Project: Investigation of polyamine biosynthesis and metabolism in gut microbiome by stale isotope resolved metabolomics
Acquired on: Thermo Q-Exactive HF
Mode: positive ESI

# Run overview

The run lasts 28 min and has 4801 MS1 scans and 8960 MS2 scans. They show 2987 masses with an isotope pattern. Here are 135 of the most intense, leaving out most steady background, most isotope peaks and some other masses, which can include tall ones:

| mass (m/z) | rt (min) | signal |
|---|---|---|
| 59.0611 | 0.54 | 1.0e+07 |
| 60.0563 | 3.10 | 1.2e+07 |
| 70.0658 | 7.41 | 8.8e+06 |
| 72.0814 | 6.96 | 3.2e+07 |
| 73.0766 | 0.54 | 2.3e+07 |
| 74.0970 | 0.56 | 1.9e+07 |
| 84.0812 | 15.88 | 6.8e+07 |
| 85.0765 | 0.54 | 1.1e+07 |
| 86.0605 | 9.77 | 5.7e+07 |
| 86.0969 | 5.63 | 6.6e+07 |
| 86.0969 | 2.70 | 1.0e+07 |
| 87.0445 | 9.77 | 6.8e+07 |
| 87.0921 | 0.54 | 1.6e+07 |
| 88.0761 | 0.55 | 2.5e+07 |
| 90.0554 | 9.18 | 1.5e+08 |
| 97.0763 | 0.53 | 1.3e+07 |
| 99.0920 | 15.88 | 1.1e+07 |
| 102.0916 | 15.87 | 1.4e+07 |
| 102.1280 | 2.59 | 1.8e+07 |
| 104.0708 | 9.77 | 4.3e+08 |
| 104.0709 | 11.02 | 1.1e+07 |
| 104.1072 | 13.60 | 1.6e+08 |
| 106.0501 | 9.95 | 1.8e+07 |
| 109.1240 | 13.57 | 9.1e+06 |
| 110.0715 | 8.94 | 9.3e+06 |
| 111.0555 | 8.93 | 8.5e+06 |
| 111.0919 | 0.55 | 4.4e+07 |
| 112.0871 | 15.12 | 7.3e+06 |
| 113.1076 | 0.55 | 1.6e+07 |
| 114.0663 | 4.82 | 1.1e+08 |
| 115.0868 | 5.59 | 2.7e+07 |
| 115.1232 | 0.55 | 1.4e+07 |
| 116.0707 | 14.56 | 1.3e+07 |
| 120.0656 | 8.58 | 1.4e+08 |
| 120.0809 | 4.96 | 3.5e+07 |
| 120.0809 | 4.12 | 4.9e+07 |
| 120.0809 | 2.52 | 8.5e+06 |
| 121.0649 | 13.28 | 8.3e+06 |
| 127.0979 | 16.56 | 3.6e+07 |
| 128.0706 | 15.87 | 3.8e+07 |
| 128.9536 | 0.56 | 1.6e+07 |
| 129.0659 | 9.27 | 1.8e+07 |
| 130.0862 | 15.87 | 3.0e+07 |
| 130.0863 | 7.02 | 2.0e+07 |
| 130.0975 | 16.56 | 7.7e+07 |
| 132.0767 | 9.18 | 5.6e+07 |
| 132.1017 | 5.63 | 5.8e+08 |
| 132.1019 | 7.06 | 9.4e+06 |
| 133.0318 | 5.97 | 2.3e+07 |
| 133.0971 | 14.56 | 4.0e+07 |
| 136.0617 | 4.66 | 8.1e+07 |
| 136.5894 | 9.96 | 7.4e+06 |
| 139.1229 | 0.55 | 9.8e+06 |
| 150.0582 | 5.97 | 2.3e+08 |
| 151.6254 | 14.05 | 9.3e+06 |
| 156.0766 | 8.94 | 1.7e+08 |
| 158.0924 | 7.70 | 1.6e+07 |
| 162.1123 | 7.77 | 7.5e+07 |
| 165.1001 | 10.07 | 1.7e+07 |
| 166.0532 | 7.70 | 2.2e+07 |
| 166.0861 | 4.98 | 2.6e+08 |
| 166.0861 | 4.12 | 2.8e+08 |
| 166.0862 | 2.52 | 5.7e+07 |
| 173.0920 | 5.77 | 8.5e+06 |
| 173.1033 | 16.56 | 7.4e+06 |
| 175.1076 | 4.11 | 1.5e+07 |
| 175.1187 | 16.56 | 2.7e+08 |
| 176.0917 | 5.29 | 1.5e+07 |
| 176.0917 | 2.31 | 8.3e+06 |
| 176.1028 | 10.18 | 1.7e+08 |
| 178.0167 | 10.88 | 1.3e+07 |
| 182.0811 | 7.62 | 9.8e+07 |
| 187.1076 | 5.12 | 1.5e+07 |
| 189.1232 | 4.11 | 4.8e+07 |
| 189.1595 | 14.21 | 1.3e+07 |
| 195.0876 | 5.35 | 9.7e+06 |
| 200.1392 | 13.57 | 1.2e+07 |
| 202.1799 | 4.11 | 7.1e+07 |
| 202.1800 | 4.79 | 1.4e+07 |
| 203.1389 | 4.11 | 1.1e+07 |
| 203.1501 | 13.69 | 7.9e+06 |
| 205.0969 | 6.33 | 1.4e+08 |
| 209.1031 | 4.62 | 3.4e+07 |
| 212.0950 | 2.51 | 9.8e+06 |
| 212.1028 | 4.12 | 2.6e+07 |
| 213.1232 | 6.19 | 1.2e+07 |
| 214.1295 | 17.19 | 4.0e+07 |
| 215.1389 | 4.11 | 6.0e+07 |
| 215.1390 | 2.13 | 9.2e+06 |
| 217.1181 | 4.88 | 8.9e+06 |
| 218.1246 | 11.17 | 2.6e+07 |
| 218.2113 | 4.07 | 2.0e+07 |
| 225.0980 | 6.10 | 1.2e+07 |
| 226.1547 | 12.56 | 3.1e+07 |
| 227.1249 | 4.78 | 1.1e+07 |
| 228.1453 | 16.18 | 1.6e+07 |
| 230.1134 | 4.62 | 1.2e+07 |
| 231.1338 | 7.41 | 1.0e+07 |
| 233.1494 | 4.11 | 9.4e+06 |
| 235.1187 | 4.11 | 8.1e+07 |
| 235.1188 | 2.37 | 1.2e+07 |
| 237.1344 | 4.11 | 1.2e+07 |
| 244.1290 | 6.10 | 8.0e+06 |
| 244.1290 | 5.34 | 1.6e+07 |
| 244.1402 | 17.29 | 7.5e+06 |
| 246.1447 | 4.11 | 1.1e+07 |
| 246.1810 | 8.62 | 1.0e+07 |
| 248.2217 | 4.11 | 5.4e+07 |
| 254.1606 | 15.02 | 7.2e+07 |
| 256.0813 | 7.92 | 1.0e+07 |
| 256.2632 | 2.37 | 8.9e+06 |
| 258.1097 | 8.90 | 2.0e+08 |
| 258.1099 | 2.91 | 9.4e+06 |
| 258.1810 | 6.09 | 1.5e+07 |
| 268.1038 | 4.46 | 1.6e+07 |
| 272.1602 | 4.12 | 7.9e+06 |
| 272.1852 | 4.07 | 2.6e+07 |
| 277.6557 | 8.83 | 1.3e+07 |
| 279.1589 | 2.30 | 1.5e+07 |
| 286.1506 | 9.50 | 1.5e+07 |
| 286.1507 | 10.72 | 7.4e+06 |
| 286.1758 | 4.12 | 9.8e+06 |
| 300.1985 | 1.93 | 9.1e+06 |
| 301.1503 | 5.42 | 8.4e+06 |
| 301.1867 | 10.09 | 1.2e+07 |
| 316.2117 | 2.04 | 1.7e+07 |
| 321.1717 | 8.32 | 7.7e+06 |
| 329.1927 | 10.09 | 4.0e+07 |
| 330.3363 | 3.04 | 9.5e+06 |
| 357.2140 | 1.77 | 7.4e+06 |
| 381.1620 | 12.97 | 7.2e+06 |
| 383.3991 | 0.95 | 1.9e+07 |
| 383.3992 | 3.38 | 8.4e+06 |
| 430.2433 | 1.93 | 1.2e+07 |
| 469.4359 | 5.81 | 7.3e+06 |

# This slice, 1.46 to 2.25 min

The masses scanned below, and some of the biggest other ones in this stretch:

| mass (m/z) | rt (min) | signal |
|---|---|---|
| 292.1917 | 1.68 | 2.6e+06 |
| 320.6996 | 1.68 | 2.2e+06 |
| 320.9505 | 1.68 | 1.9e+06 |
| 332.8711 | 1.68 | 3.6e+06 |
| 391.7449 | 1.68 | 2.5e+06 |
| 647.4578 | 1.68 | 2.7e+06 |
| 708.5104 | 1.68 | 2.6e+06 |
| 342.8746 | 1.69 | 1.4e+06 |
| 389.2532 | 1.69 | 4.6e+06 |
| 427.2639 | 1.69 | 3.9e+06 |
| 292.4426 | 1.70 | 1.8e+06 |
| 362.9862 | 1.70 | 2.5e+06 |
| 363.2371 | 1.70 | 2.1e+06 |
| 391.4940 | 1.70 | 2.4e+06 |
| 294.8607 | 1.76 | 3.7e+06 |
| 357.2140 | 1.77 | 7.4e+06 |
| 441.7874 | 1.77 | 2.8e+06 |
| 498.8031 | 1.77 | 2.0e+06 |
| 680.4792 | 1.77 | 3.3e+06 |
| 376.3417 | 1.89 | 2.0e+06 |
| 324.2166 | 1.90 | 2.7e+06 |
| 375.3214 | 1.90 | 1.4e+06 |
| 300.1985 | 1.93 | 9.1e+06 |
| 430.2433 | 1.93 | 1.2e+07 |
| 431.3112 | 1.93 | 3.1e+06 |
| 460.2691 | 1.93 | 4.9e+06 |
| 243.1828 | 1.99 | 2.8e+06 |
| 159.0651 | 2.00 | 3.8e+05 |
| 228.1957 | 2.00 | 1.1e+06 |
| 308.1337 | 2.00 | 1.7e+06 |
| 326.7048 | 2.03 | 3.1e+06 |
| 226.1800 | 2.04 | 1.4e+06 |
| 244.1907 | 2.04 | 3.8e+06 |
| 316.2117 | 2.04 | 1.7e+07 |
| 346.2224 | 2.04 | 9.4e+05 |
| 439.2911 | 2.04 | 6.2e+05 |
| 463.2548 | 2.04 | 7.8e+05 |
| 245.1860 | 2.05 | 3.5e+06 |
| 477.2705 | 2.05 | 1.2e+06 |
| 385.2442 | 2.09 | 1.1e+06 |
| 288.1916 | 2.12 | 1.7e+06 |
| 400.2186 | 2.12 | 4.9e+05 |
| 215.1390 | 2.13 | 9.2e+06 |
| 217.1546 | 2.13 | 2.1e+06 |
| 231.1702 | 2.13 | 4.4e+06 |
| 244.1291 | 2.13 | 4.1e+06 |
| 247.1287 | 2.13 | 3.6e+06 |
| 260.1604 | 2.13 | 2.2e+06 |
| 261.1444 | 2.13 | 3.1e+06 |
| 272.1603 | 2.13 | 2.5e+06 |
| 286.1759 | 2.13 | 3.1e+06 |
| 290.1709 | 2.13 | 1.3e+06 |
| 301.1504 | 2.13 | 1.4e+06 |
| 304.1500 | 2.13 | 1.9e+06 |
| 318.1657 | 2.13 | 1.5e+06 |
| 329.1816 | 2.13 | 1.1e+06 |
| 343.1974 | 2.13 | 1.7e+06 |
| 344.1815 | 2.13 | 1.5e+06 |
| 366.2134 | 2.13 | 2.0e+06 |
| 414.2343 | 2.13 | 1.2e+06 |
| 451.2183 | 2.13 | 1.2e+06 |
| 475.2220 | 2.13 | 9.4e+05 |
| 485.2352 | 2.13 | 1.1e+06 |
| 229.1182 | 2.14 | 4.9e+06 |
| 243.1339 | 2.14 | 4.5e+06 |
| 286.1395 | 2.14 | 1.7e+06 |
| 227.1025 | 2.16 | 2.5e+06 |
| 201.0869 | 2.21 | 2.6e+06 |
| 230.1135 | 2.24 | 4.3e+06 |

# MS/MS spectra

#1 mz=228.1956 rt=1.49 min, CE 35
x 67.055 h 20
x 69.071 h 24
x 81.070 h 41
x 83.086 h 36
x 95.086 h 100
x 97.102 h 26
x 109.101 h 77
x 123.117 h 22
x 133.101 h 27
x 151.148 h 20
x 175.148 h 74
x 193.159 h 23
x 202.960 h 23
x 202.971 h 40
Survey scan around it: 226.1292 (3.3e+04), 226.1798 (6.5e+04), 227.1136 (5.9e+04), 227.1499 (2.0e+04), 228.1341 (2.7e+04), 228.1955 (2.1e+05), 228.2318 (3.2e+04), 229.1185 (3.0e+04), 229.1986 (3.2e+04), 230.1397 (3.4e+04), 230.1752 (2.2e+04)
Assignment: Ion formula C13H26NO2+; adduct and structure open. (p = 1.00).
Peak assignments: 67.055 C5H7+; 69.071 C5H9+; 81.070 C6H9+; 83.086 C6H11+; 95.086 C7H11+; 97.102 C7H13+; 109.101 C8H13+; 123.117 C9H15+; 133.101 C10H13+; 151.148 C11H19+ (loss of C2H7NO2); 175.148 C13H19+ (loss of 2 H2O + NH3); 193.159 C13H21O+ (loss of H2O + NH3)

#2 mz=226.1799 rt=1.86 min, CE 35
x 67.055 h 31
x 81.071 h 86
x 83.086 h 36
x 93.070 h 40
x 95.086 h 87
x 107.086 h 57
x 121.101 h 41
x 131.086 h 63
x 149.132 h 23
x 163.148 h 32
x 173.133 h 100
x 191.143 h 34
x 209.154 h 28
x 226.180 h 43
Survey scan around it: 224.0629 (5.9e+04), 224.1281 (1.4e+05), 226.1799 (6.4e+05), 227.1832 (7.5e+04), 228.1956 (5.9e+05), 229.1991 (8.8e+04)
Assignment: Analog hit: Brassylic acid | O=C(O)CCCCCCCCCCCC(=O)O | [M+H-H2O]+ | delta -0.9840 | +HN -O. 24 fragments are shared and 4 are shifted. That gives C13H24NO2+. The formula is firmer than the structure.
Peak assignments: 81.071 C6H9+; 83.086 C6H11+; 93.070 C7H9+; 95.086 C7H11+; 107.086 C8H11+; 121.101 C9H13+; 131.086 C10H11+; 149.132 C11H17+ (loss of C2H7NO2); 163.148 C12H19+ (loss of CH5NO2); 173.133 C13H17+ (loss of 2 H2O + NH3); 191.143 C13H19O+ (loss of H2O + NH3); 209.154 C13H21O2+ (loss of NH3); 226.180 C13H24NO2+ precursor

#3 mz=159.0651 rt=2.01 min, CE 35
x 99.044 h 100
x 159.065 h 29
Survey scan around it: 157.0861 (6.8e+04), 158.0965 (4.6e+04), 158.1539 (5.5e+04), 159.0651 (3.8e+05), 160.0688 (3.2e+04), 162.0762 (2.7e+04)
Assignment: Ion formula C7H11O4+; adduct and structure open. Possibly formed in the source. (p = 0.92).
Peak assignments: 99.044 C5H7O2+ (loss of C2H4O2); 159.065 C7H11O4+ precursor

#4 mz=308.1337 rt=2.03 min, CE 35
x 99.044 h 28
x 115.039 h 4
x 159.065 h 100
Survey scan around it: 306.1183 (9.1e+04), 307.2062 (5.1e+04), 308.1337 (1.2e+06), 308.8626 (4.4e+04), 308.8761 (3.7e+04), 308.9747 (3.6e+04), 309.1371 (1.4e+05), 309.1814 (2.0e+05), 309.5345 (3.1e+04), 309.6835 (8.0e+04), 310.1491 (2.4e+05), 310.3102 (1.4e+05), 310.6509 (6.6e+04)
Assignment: Ion formula C12H22NO8+; adduct and structure open. (p = 0.99).
Peak assignments: 99.044 C5H7O2+; 115.039 C5H7O3+; 159.065 C7H11O4+

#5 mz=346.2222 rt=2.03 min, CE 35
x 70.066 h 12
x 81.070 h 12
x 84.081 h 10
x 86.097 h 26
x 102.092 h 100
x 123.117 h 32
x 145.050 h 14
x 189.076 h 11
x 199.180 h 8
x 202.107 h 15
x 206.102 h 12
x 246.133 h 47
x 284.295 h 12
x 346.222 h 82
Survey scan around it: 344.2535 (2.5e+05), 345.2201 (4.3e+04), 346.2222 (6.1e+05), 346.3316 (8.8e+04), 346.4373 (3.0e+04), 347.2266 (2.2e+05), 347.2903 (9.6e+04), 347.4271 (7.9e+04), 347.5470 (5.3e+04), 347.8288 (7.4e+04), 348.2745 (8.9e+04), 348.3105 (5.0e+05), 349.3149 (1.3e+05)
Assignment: Likely formula C17H31NO6 ([M+H]+, ion C17H32NO6+). (p = 0.92).
Peak assignments: 70.066 C4H8N+; 81.070 C6H9+; 84.081 C5H10N+; 86.097 C5H12N+; 102.092 C5H12NO+; 123.117 C9H15+; 145.050 C6H9O4+; 189.076 C8H13O5+; 202.107 C9H16NO4+; 206.102 C8H16NO5+; 246.133 C11H20NO5+; 346.222 C17H32NO6+ precursor
Ranked candidates for C17H31NO6 [M+H]+: CC1(C)CC(O)CC(C)(C)N1CCOC(=O)CCC(=O)OCCO (in silico) 13%; something else 87%

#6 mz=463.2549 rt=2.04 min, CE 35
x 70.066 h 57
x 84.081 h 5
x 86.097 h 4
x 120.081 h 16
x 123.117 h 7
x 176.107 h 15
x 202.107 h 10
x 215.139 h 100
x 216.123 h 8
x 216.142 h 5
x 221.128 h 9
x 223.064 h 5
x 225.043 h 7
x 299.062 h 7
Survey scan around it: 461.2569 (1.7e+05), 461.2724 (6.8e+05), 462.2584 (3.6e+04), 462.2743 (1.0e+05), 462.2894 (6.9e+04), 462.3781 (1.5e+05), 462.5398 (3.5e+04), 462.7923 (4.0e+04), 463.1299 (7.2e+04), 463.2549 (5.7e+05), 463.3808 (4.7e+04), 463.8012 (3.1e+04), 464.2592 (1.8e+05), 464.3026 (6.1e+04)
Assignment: Likely formula C23H34N4O6 ([M+H]+, ion C23H35N4O6+). (p = 0.98).
Peak assignments: 70.066 C4H8N+; 84.081 C5H10N+; 86.097 C5H12N+; 120.081 C8H10N+; 123.117 C9H15+; 176.107 C11H14NO+; 202.107 C9H16NO4+; 215.139 C10H19N2O3+; 216.123 C10H18NO4+; 221.128 C12H17N2O2+

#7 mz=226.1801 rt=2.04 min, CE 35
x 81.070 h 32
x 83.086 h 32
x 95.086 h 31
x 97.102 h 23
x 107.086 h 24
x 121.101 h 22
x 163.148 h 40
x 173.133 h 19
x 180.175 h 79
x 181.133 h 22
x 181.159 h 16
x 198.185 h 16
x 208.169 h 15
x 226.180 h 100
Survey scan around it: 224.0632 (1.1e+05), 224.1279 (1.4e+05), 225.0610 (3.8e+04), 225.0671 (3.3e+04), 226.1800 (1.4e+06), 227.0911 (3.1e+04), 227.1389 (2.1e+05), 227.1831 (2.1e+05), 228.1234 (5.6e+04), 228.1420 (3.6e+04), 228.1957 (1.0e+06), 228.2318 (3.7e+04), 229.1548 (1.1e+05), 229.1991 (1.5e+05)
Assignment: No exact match. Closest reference: FA 13:1;O2 ([M+H-H2O]+ 227.1642), shifted by -0.9840 (+HN -O). 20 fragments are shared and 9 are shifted. That gives C13H24NO2+. Treat the relationship as a lead only.
Peak assignments: 81.070 C6H9+; 83.086 C6H11+; 95.086 C7H11+; 97.102 C7H13+; 107.086 C8H11+; 121.101 C9H13+; 163.148 C12H19+ (loss of CH5NO2); 180.175 C12H22N+ (loss of CH2O2); 181.159 C12H21O+ (loss of CH3NO); 226.180 C13H24NO2+ precursor

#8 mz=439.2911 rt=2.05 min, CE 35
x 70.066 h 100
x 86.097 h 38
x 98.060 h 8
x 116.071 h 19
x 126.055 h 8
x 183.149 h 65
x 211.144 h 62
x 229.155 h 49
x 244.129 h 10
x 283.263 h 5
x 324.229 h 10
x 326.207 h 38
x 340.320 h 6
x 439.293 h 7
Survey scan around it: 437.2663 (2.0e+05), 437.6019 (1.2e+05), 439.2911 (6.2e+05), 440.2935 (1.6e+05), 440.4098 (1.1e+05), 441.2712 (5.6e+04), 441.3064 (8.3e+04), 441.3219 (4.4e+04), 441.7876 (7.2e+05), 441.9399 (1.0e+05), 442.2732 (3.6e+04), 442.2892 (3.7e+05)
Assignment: Likely formula C22H38N4O5 ([M+H]+, ion C22H39N4O5+). (p = 0.97). Likely class: Polypeptides.
Peak assignments: 70.066 C4H8N+; 86.097 C5H12N+; 98.060 C5H8NO+; 116.071 C5H10NO2+; 126.055 C6H8NO2+; 183.149 C10H19N2O+; 211.144 C11H19N2O2+; 229.155 C11H21N2O3+; 244.129 C10H18N3O4+; 283.263 C18H35O2+; 324.229 C17H30N3O3+; 326.207 C16H28N3O4+; 439.293 C22H39N4O5+ precursor
Ranked candidates for C22H38N4O5 [M+H]+: CC(C)CC(N)C(=O)N1CCCC1C(=O)N1CCCC1C(=O)NC(CC(C)C)C(=O)O 4%; CCC(C)C(NC(=O)C1CCCN1C(=O)C1CCCN1C(=O)C(N)CC(C)C)C(=O)O (in silico) 4%; CCC(C)C(N)C(=O)N1CCCC1C(=O)N1CCCC1C(=O)NC(C(=O)O)C(C)CC (in silico) 3%; CCC(C)C(N)C(=O)N1CCCC1C(=O)N1CCCC1C(=O)NC(CC(C)C)C(=O)O (in silico) 3%; something else 86%

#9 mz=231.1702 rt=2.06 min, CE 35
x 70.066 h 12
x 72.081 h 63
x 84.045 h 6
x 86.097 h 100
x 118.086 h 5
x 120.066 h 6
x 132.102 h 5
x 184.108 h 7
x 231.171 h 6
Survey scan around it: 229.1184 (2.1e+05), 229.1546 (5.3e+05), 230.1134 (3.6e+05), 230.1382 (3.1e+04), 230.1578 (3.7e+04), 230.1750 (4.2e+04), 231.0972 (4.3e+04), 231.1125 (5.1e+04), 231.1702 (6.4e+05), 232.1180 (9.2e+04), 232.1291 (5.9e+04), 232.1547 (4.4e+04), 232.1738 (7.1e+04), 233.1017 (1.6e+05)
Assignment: Ion formula C11H23N2O3+; adduct and structure open. (p = 1.00). Likely class: Carboxylic acids and derivatives.
Peak assignments: 70.066 C4H8N+; 72.081 C4H10N+; 84.045 C4H6NO+; 86.097 C5H12N+; 118.086 C5H12NO2+; 120.066 C4H10NO3+; 132.102 C6H14NO2+ (loss of C5H9NO); 231.171 C11H23N2O3+ precursor

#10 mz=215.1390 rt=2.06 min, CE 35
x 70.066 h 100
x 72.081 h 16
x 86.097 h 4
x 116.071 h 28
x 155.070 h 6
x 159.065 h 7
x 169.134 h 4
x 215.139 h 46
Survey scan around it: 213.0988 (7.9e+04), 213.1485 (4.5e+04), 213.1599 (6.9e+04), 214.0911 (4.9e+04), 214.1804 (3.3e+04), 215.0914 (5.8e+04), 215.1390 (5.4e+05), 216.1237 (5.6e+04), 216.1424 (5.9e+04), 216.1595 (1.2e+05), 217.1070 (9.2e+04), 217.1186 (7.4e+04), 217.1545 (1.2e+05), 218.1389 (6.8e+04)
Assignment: Formula C10H18N2O3, ion [M+H]+. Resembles H-Pro-Val-OH (CC(C)C(NC(=O)C1CCCN1)C(=O)O) but not peak for peak; possibly an isomer. Compound class: Organic acids and derivatives > Carboxylic acids and derivatives.
Peak assignments: 70.066 C4H8N+; 72.081 C4H10N+; 86.097 C5H12N+; 116.071 C5H10NO2+ (loss of C5H9NO); 155.070 C8H11O3+ (loss of C2H8N2); 169.134 C9H17N2O+ (loss of CH2O2); 215.139 C10H19N2O3+ precursor

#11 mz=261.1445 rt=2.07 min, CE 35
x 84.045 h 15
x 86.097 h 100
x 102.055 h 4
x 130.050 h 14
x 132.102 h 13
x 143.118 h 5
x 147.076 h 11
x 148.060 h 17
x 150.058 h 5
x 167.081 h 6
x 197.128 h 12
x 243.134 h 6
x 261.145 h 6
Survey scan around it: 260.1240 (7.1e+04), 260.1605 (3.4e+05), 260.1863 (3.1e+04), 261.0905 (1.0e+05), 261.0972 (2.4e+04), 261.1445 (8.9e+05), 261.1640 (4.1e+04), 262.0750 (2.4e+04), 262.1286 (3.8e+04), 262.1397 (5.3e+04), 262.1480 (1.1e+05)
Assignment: Tentative: Leu-Glu (C11H20N2O5, [M+H]+), N(C(=O)C(N)CC(C)C)C(CCC(=O)O)C(=O)O, or a close isomer. The spectrum does not separate it from Isoleucylglutamate (CCC(C)C(N)C(=O)NC(CCC(=O)O)C(=O)O). (Carboxylic acids and derivatives).
Peak assignments: 84.045 C4H6NO+; 86.097 C5H12N+; 102.055 C4H8NO2+; 130.050 C5H8NO3+; 143.118 C7H15N2O+; 147.076 C5H11N2O3+; 148.060 C5H10NO4+; 243.134 C11H19N2O4+ (loss of H2O); 261.145 C11H21N2O5+ precursor

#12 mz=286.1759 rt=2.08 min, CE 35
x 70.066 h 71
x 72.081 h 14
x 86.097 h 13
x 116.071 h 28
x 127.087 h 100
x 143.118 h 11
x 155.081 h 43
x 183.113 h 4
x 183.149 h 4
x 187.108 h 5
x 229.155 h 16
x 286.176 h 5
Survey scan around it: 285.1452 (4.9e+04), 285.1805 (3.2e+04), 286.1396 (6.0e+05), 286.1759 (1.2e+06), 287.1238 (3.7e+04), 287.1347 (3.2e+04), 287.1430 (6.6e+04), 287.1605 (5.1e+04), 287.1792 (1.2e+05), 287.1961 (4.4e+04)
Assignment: Likely formula C13H23N3O4 ([M+H]+, ion C13H24N3O4+). (p = 1.00).
Peak assignments: 70.066 C4H8N+; 72.081 C4H10N+; 86.097 C5H12N+; 116.071 C5H10NO2+; 127.087 C6H11N2O+; 143.118 C7H15N2O+; 155.081 C7H11N2O2+; 183.113 C9H15N2O2+; 183.149 C10H19N2O+; 187.108 C8H15N2O3+ (loss of C5H9NO); 229.155 C11H21N2O3+ (loss of C2H3NO); 286.176 C13H24N3O4+ precursor

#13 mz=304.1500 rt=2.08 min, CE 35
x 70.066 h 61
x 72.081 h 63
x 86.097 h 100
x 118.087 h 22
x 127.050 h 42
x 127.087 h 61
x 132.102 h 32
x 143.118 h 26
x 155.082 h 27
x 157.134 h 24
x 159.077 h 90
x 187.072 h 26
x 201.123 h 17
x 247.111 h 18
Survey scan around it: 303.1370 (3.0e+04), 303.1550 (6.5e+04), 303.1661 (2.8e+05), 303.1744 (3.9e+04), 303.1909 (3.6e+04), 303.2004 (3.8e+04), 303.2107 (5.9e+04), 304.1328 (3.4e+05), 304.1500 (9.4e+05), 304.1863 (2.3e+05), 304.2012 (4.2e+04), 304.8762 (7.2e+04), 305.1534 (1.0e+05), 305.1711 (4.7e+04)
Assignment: Likely formula C12H21N3O6 ([M+H]+, ion C12H22N3O6+). (p = 0.95).
Peak assignments: 70.066 C4H8N+; 72.081 C4H10N+; 86.097 C5H12N+; 118.087 C5H12NO2+; 127.050 C5H7N2O2+; 127.087 C6H11N2O+; 132.102 C6H14NO2+; 143.118 C7H15N2O+; 155.082 C7H11N2O2+; 157.134 C8H17N2O+; 159.077 C6H11N2O3+; 187.072 C7H11N2O4+; 201.123 C9H17N2O3+

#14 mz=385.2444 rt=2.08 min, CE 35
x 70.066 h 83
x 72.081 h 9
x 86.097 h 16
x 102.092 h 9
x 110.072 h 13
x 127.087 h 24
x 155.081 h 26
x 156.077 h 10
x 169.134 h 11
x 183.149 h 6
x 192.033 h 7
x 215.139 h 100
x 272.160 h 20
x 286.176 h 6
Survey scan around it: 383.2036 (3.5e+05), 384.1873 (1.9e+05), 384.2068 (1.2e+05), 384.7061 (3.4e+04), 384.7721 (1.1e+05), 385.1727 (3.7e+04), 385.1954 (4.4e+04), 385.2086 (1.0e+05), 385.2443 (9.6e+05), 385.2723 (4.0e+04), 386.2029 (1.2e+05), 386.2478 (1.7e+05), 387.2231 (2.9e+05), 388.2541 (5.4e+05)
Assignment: Likely formula C18H32N4O5 ([M+H]+, ion C18H33N4O5+). (p = 0.96). Likely class: Polypeptides.
Peak assignments: 70.066 C4H8N+; 72.081 C4H10N+; 86.097 C5H12N+; 102.092 C5H12NO+; 110.072 C5H8N3+; 127.087 C6H11N2O+; 155.081 C7H11N2O2+; 156.077 C6H10N3O2+; 169.134 C9H17N2O+; 183.149 C10H19N2O+; 215.139 C10H19N2O3+; 272.160 C12H22N3O4+; 286.176 C13H24N3O4+ (loss of C5H9NO)

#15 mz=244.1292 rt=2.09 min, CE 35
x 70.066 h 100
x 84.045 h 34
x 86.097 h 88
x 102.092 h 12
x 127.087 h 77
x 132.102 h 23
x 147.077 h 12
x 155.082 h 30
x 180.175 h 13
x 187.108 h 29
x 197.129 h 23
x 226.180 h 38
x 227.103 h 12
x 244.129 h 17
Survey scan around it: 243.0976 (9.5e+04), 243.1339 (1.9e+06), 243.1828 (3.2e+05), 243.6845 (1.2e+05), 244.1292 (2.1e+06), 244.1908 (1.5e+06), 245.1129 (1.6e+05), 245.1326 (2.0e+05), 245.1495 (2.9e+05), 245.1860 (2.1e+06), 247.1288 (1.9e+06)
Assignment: Ion formula C10H18N3O4+; adduct and structure open. (p = 0.98).
Peak assignments: 70.066 C4H8N+; 84.045 C4H6NO+; 86.097 C5H12N+; 102.092 C5H12NO+; 127.087 C6H11N2O+; 132.102 C6H14NO2+; 147.077 C5H11N2O3+ (loss of C5H7NO); 155.082 C7H11N2O2+ (loss of C3H7NO2); 187.108 C8H15N2O3+ (loss of C2H3NO); 227.103 C10H15N2O4+ (loss of NH3); 244.129 C10H18N3O4+ precursor

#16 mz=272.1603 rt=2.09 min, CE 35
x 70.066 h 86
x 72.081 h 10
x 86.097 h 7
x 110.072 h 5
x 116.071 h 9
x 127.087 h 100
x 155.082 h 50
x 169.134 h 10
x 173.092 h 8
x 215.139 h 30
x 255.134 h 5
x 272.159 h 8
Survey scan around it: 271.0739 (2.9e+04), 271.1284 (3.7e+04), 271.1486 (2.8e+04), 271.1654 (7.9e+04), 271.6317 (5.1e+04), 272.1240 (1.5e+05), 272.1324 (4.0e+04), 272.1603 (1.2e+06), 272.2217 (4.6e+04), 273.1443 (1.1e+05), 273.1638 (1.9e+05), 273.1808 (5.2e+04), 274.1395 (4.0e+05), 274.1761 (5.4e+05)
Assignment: Ion formula C12H22N3O4+; adduct and structure open. (p = 1.00). Likely class: Polypeptides.
Peak assignments: 70.066 C4H8N+; 72.081 C4H10N+; 86.097 C5H12N+; 110.072 C5H8N3+; 116.071 C5H10NO2+; 127.087 C6H11N2O+; 155.082 C7H11N2O2+; 169.134 C9H17N2O+; 173.092 C7H13N2O3+ (loss of C5H9NO); 215.139 C10H19N2O3+ (loss of C2H3NO); 255.134 C12H19N2O4+ (loss of NH3); 272.159 C12H22N3O4+ precursor

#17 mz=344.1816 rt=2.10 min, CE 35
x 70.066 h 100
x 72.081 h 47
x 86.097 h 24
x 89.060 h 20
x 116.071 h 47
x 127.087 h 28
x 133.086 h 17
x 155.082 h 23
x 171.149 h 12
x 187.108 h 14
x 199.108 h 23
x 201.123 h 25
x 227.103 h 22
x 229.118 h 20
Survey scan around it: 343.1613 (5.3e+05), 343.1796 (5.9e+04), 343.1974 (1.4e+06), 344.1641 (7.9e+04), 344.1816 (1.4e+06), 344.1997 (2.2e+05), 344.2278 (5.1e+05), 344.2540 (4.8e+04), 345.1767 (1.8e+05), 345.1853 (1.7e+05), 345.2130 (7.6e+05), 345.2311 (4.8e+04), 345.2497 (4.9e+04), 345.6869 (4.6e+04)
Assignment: Likely formula C15H25N3O6 ([M+H]+, ion C15H26N3O6+). (p = 0.97). Likely class: Carboxylic acids and derivatives.
Peak assignments: 70.066 C4H8N+; 72.081 C4H10N+; 86.097 C5H12N+; 89.060 C4H9O2+; 116.071 C5H10NO2+; 127.087 C6H11N2O+; 133.086 C6H13O3+; 155.082 C7H11N2O2+; 171.149 C9H19N2O+; 187.108 C8H15N2O3+; 199.108 C9H15N2O3+; 201.123 C9H17N2O3+; 227.103 C10H15N2O4+; 229.118 C10H17N2O4+
Ranked candidates for C15H25N3O6 [M+H]+: CC(C)C(NC(=O)C(N)C(C)C(=O)O)C(=O)N1CCCC1C(=O)O (in silico) 7%; Glu-Val-Pro, CC(C)C(NC(=O)C(N)CCC(=O)O)C(=O)N1CCCC1C(=O)O 3%; something else 90%

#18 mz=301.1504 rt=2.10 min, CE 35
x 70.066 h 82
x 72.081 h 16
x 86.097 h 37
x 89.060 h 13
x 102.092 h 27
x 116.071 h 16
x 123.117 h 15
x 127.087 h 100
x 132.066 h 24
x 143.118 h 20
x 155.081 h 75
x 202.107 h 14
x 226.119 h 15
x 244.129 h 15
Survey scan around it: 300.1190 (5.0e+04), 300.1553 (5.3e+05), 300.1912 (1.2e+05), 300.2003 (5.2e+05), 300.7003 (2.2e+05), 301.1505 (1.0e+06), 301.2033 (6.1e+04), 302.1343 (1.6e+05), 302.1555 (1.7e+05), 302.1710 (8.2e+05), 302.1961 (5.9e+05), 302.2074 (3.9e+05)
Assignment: Likely formula C12H20N4O5 ([M+H]+, ion C12H21N4O5+). (p = 0.99). Likely class: Polypeptides.
Peak assignments: 70.066 C4H8N+; 72.081 C4H10N+; 86.097 C5H12N+; 89.060 C4H9O2+; 102.092 C5H12NO+; 116.071 C5H10NO2+; 123.117 C9H15+; 127.087 C6H11N2O+; 132.066 C5H10NO3+; 143.118 C7H15N2O+; 155.081 C7H11N2O2+; 202.107 C9H16NO4+ (loss of C3H5N3O); 226.119 C10H16N3O3+ (loss of C2H5NO2); 244.129 C10H18N3O4+ (loss of C2H3NO)

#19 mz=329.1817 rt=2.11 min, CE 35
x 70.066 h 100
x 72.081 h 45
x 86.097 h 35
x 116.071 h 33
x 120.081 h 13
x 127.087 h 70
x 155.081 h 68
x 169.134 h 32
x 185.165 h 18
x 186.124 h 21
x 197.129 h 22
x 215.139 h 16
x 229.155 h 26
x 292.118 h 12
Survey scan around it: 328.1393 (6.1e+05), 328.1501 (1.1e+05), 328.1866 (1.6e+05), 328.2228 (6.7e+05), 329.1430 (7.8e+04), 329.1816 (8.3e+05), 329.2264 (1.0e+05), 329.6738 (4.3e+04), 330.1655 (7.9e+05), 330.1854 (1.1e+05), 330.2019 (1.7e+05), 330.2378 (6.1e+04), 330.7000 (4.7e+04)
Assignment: Likely formula C14H24N4O5 ([M+H]+, ion C14H25N4O5+). (p = 0.98). Likely class: Polypeptides.
Peak assignments: 70.066 C4H8N+; 72.081 C4H10N+; 86.097 C5H12N+; 116.071 C5H10NO2+; 120.081 C8H10N+; 127.087 C6H11N2O+; 155.081 C7H11N2O2+; 169.134 C9H17N2O+; 185.165 C10H21N2O+; 186.124 C8H16N3O2+; 197.129 C10H17N2O2+; 215.139 C10H19N2O3+; 229.155 C11H21N2O3+

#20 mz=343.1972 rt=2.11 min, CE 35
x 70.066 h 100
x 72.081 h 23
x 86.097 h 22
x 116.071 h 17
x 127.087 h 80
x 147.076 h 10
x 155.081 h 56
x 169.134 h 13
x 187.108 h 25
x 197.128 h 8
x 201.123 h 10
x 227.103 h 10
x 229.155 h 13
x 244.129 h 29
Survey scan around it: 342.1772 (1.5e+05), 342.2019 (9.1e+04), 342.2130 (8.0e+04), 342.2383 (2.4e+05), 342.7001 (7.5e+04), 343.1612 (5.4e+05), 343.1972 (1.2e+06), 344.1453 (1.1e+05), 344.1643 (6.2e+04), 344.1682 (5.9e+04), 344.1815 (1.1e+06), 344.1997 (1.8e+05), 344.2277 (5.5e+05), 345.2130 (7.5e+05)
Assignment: Likely formula C15H26N4O5 ([M+H]+, ion C15H27N4O5+). (p = 0.99).
Peak assignments: 70.066 C4H8N+; 72.081 C4H10N+; 86.097 C5H12N+; 116.071 C5H10NO2+; 127.087 C6H11N2O+; 147.076 C5H11N2O3+; 155.081 C7H11N2O2+; 169.134 C9H17N2O+; 187.108 C8H15N2O3+; 197.128 C10H17N2O2+; 201.123 C9H17N2O3+; 227.103 C10H15N2O4+; 229.155 C11H21N2O3+; 244.129 C10H18N3O4+ (loss of C5H9NO)

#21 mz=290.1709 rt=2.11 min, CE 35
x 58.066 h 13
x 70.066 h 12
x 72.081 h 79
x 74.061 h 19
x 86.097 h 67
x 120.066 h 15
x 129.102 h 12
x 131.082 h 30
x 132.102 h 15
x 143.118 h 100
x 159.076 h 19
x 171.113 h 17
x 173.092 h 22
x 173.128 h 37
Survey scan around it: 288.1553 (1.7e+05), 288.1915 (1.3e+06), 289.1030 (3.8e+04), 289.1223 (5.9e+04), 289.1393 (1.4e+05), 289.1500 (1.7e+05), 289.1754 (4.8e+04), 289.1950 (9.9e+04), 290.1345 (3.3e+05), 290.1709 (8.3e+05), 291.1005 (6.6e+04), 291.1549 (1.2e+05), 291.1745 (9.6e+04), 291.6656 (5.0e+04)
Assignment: Likely formula C12H23N3O5 ([M+H]+, ion C12H24N3O5+). (p = 0.96).
Peak assignments: 58.066 C3H8N+; 70.066 C4H8N+; 72.081 C4H10N+; 74.061 C3H8NO+; 86.097 C5H12N+; 120.066 C4H10NO3+; 129.102 C6H13N2O+; 131.082 C5H11N2O2+; 132.102 C6H14NO2+; 143.118 C7H15N2O+; 159.076 C6H11N2O3+; 171.113 C8H15N2O2+; 173.092 C7H13N2O3+; 173.128 C8H17N2O2+
Ranked candidates for C12H23N3O5 [M+H]+: Gly-Thr-Ile, CCC(C)C(NC(=O)C(NC(=O)CN)C(C)O)C(=O)O 8%; Ser-Ala-Ile, CCC(C)C(NC(=O)C(C)NC(=O)C(N)CO)C(=O)O 4%; Gly-Ile-Thr, CCC(C)C(NC(=O)CN)C(=O)NC(C(=O)O)C(C)O 4%; something else 84%

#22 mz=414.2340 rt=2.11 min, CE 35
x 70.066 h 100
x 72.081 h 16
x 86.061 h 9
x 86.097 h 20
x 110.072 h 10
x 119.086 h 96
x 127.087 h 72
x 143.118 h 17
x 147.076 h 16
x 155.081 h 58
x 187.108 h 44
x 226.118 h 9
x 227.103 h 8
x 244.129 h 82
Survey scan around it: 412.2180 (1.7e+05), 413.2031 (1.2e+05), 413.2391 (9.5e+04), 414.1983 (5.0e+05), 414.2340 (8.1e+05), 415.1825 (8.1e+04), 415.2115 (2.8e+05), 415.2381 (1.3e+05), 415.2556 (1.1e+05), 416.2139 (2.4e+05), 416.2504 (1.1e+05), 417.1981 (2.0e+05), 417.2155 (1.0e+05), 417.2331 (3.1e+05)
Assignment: Likely formula C18H31N5O6 ([M+H]+, ion C18H32N5O6+). (p = 0.99). Likely class: Polypeptides.
Peak assignments: 70.066 C4H8N+; 72.081 C4H10N+; 86.061 C4H8NO+; 86.097 C5H12N+; 110.072 C5H8N3+; 119.086 C9H11+; 127.087 C6H11N2O+; 143.118 C7H15N2O+; 147.076 C5H11N2O3+; 155.081 C7H11N2O2+; 187.108 C8H15N2O3+; 226.118 C10H16N3O3+; 227.103 C10H15N2O4+; 244.129 C10H18N3O4+

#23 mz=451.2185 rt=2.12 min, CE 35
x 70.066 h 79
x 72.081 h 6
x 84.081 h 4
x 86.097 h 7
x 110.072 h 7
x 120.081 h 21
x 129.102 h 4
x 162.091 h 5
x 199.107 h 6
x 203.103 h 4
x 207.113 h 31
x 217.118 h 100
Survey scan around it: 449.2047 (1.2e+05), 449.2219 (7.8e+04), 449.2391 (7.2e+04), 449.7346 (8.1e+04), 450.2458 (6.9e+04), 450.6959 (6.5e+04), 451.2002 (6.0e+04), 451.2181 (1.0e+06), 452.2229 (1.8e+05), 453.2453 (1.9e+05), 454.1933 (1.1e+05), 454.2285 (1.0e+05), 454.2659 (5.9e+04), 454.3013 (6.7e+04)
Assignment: Likely formula C21H30N4O7 ([M+H]+, ion C21H31N4O7+). (p = 0.98). Likely class: Polypeptides.
Peak assignments: 70.066 C4H8N+; 72.081 C4H10N+; 84.081 C5H10N+; 86.097 C5H12N+; 110.072 C5H8N3+; 120.081 C8H10N+; 129.102 C6H13N2O+; 162.091 C10H12NO+; 199.107 C9H15N2O3+; 203.103 C8H15N2O4+; 207.113 C11H15N2O2+; 217.118 C9H17N2O4+
Ranked candidates for C21H30N4O7 [M+H]+: CC(O)C(NC(=O)C1CCCN1C(=O)C(Cc1ccccc1)NC(=O)C(N)CO)C(=O)O (in silico) 22%; something else 78%

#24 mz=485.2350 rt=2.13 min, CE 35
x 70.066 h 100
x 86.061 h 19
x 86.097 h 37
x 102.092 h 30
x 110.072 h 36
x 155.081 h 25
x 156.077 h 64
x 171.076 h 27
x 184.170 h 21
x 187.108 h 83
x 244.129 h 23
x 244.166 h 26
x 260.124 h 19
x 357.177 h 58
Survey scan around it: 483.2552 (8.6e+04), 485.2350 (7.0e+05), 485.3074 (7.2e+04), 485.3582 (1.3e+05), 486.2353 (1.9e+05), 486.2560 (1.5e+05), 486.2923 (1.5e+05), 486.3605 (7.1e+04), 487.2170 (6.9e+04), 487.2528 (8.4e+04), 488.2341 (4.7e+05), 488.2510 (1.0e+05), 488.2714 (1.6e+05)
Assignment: Likely formula C20H32N6O8 ([M+H]+, ion C20H33N6O8+). (p = 0.91). Likely class: Polypeptides.
Peak assignments: 70.066 C4H8N+; 86.061 C4H8NO+; 86.097 C5H12N+; 102.092 C5H12NO+; 110.072 C5H8N3+; 155.081 C7H11N2O2+; 156.077 C6H10N3O2+; 171.076 C7H11N2O3+; 184.170 C11H22NO+; 187.108 C8H15N2O3+; 244.129 C10H18N3O4+; 244.166 C11H22N3O3+; 260.124 C10H18N3O5+; 357.177 C15H25N4O6+

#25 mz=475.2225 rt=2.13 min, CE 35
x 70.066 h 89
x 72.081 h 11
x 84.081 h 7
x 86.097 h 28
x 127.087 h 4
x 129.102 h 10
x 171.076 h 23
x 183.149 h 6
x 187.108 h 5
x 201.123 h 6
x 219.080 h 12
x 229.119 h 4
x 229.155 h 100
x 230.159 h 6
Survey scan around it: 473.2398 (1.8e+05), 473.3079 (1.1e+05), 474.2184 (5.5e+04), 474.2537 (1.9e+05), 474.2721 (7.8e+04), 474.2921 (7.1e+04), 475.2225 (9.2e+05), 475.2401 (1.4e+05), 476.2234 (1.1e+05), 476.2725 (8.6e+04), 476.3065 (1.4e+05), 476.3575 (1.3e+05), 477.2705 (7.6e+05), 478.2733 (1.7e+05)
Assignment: Ion formula C20H35N4O7S+; adduct and structure open. (p = 1.00).
Peak assignments: 70.066 C4H8N+; 72.081 C4H10N+; 84.081 C5H10N+; 86.097 C5H12N+; 127.087 C6H11N2O+; 129.102 C6H13N2O+; 171.076 C7H11N2O3+; 183.149 C10H19N2O+; 187.108 C8H15N2O3+; 201.123 C9H17N2O3+; 229.119 C10H17N2O4+; 229.155 C11H21N2O3+

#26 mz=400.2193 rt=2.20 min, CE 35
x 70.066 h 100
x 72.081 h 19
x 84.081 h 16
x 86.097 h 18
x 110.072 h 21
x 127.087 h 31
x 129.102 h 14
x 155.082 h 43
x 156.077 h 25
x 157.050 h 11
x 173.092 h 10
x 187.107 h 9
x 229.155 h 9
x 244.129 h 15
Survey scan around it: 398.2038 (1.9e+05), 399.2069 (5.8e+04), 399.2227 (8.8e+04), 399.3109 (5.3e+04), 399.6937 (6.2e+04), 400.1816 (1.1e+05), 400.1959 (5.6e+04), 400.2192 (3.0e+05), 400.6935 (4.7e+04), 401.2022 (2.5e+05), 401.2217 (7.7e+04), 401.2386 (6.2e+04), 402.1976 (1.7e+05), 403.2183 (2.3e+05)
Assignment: Likely formula C17H29N5O6 ([M+H]+, ion C17H30N5O6+). (p = 0.93). Likely class: Polypeptides.
Peak assignments: 70.066 C4H8N+; 72.081 C4H10N+; 84.081 C5H10N+; 86.097 C5H12N+; 110.072 C5H8N3+; 127.087 C6H11N2O+; 129.102 C6H13N2O+; 155.082 C7H11N2O2+; 156.077 C6H10N3O2+; 157.050 C7H9O4+; 173.092 C7H13N2O3+; 187.107 C8H15N2O3+; 229.155 C11H21N2O3+; 244.129 C10H18N3O4+

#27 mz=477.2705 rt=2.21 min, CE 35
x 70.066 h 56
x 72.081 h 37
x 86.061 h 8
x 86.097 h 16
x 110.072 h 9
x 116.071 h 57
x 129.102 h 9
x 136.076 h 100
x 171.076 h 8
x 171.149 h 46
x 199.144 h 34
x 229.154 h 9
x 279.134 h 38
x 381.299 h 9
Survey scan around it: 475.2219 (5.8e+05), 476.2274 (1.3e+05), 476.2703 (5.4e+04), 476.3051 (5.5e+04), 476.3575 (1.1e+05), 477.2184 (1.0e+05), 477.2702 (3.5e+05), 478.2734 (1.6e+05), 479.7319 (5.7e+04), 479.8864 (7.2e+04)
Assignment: Likely formula C24H36N4O6 ([M+H]+, ion C24H37N4O6+). (p = 0.97). Likely class: Polypeptides.
Peak assignments: 70.066 C4H8N+; 72.081 C4H10N+; 86.061 C4H8NO+; 86.097 C5H12N+; 110.072 C5H8N3+; 116.071 C5H10NO2+; 129.102 C6H13N2O+; 136.076 C8H10NO+; 171.076 C7H11N2O3+; 171.149 C9H19N2O+; 199.144 C10H19N2O2+; 229.154 C11H21N2O3+; 279.134 C14H19N2O4+
Ranked candidates for C24H36N4O6 [M+H]+: CC(C)C(N)C(=O)NC(C(=O)NC(Cc1ccc(O)cc1)C(=O)N1CCCC1C(=O)O)C(C)C (in silico) 19%; something else 81%

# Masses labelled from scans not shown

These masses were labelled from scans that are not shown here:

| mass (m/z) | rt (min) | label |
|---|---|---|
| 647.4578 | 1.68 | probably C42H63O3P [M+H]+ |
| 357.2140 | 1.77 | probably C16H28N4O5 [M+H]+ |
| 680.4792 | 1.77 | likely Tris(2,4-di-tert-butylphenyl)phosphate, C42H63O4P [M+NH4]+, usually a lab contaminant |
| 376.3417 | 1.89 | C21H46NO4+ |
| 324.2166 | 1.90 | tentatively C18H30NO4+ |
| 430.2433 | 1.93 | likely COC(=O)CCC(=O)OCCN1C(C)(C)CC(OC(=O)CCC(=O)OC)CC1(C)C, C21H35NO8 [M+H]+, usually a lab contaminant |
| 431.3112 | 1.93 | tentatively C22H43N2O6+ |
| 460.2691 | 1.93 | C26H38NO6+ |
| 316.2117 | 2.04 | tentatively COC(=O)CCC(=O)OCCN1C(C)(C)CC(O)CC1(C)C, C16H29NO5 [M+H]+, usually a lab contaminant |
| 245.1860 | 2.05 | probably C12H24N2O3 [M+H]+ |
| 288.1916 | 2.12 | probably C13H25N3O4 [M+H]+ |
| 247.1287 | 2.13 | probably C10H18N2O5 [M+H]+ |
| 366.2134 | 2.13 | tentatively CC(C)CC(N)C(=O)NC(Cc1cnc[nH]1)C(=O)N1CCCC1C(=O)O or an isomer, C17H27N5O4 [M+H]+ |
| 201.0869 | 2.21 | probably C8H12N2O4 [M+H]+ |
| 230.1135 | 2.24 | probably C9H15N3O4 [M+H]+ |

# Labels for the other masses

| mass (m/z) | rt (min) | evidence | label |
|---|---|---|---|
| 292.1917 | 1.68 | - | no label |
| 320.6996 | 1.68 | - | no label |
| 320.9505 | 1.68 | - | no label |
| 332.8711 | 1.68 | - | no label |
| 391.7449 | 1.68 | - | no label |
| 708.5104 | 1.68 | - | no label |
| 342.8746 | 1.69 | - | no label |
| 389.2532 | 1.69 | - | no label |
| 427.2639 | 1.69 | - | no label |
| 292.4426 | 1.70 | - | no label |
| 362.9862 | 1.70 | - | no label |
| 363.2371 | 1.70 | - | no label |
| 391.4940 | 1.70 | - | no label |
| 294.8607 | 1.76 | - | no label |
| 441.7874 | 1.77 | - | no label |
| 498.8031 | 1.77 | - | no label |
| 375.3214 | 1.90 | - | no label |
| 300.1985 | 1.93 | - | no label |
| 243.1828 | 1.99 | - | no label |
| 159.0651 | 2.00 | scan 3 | C7H11O4+ |
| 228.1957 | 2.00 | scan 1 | C13H26NO2+ |
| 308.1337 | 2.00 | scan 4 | C12H22NO8+ |
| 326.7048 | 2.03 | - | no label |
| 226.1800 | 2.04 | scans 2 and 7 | C13H24NO2+ |
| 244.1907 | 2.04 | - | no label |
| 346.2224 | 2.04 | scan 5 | probably C17H31NO6 [M+H]+ |
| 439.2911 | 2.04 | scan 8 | probably C22H38N4O5 [M+H]+ |
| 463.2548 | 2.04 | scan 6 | probably C23H34N4O6 [M+H]+ |
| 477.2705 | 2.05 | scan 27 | probably C24H36N4O6 [M+H]+ |
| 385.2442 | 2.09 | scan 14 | probably C18H32N4O5 [M+H]+ |
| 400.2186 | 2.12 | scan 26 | probably C17H29N5O6 [M+H]+ |
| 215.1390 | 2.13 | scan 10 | tentatively H-Pro-Val-OH or an isomer, C10H18N2O3 [M+H]+ |
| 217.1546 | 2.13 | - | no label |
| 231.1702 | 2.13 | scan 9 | C11H23N2O3+ |
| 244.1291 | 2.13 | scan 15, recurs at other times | C10H18N3O4+ (perhaps background, or a peak's tail) |
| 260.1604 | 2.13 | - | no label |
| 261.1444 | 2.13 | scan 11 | tentatively Leu-Glu or an isomer, C11H20N2O5 [M+H]+ |
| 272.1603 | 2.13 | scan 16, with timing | probably [M+H-H2O]+ of the molecule that gives 290.1709 (C12H23N3O5) |
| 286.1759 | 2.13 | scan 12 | probably C13H23N3O4 [M+H]+ |
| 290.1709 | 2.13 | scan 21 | probably C12H23N3O5 [M+H]+ |
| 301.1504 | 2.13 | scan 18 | probably C12H20N4O5 [M+H]+ |
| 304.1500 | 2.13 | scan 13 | probably C12H21N3O6 [M+H]+ |
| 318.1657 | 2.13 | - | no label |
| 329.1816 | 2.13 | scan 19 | probably C14H24N4O5 [M+H]+ |
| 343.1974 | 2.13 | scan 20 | probably C15H26N4O5 [M+H]+ |
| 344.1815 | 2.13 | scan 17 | probably C15H25N3O6 [M+H]+ |
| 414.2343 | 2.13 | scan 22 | probably C18H31N5O6 [M+H]+ |
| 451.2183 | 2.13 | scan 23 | probably C21H30N4O7 [M+H]+ |
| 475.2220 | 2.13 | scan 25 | C20H35N4O7S+ |
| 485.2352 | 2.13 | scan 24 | probably C20H32N6O8 [M+H]+ |
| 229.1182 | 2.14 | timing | probably [M+H-H2O]+ of the molecule that gives 247.1287 (C10H18N2O5) |
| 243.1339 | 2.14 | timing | probably [M+H-H2O]+ of the molecule that gives 261.1444 (tentatively Leu-Glu or an isomer) |
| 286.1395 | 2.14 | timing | probably [M+H-H2O]+ of the molecule that gives 304.1500 (C12H21N3O6) |
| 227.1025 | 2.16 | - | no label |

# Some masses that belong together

- At 2.13 min, 2 masses probably come from one molecule, tentatively Leu-Glu or an isomer (C11H20N2O5): 261.1444 [M+H]+ and 243.1339 [M+H-H2O]+.
- At 2.13 min, 2 masses probably come from one molecule, C12H21N3O6: 304.1500 [M+H]+ and 286.1395 [M+H-H2O]+.
- At 2.13 min, 2 masses probably come from one molecule, C12H23N3O5: 290.1709 [M+H]+ and 272.1603 [M+H-H2O]+.
- At 2.13 min, 2 masses probably come from one molecule, C10H18N2O5: 247.1287 [M+H]+ and 229.1182 [M+H-H2O]+.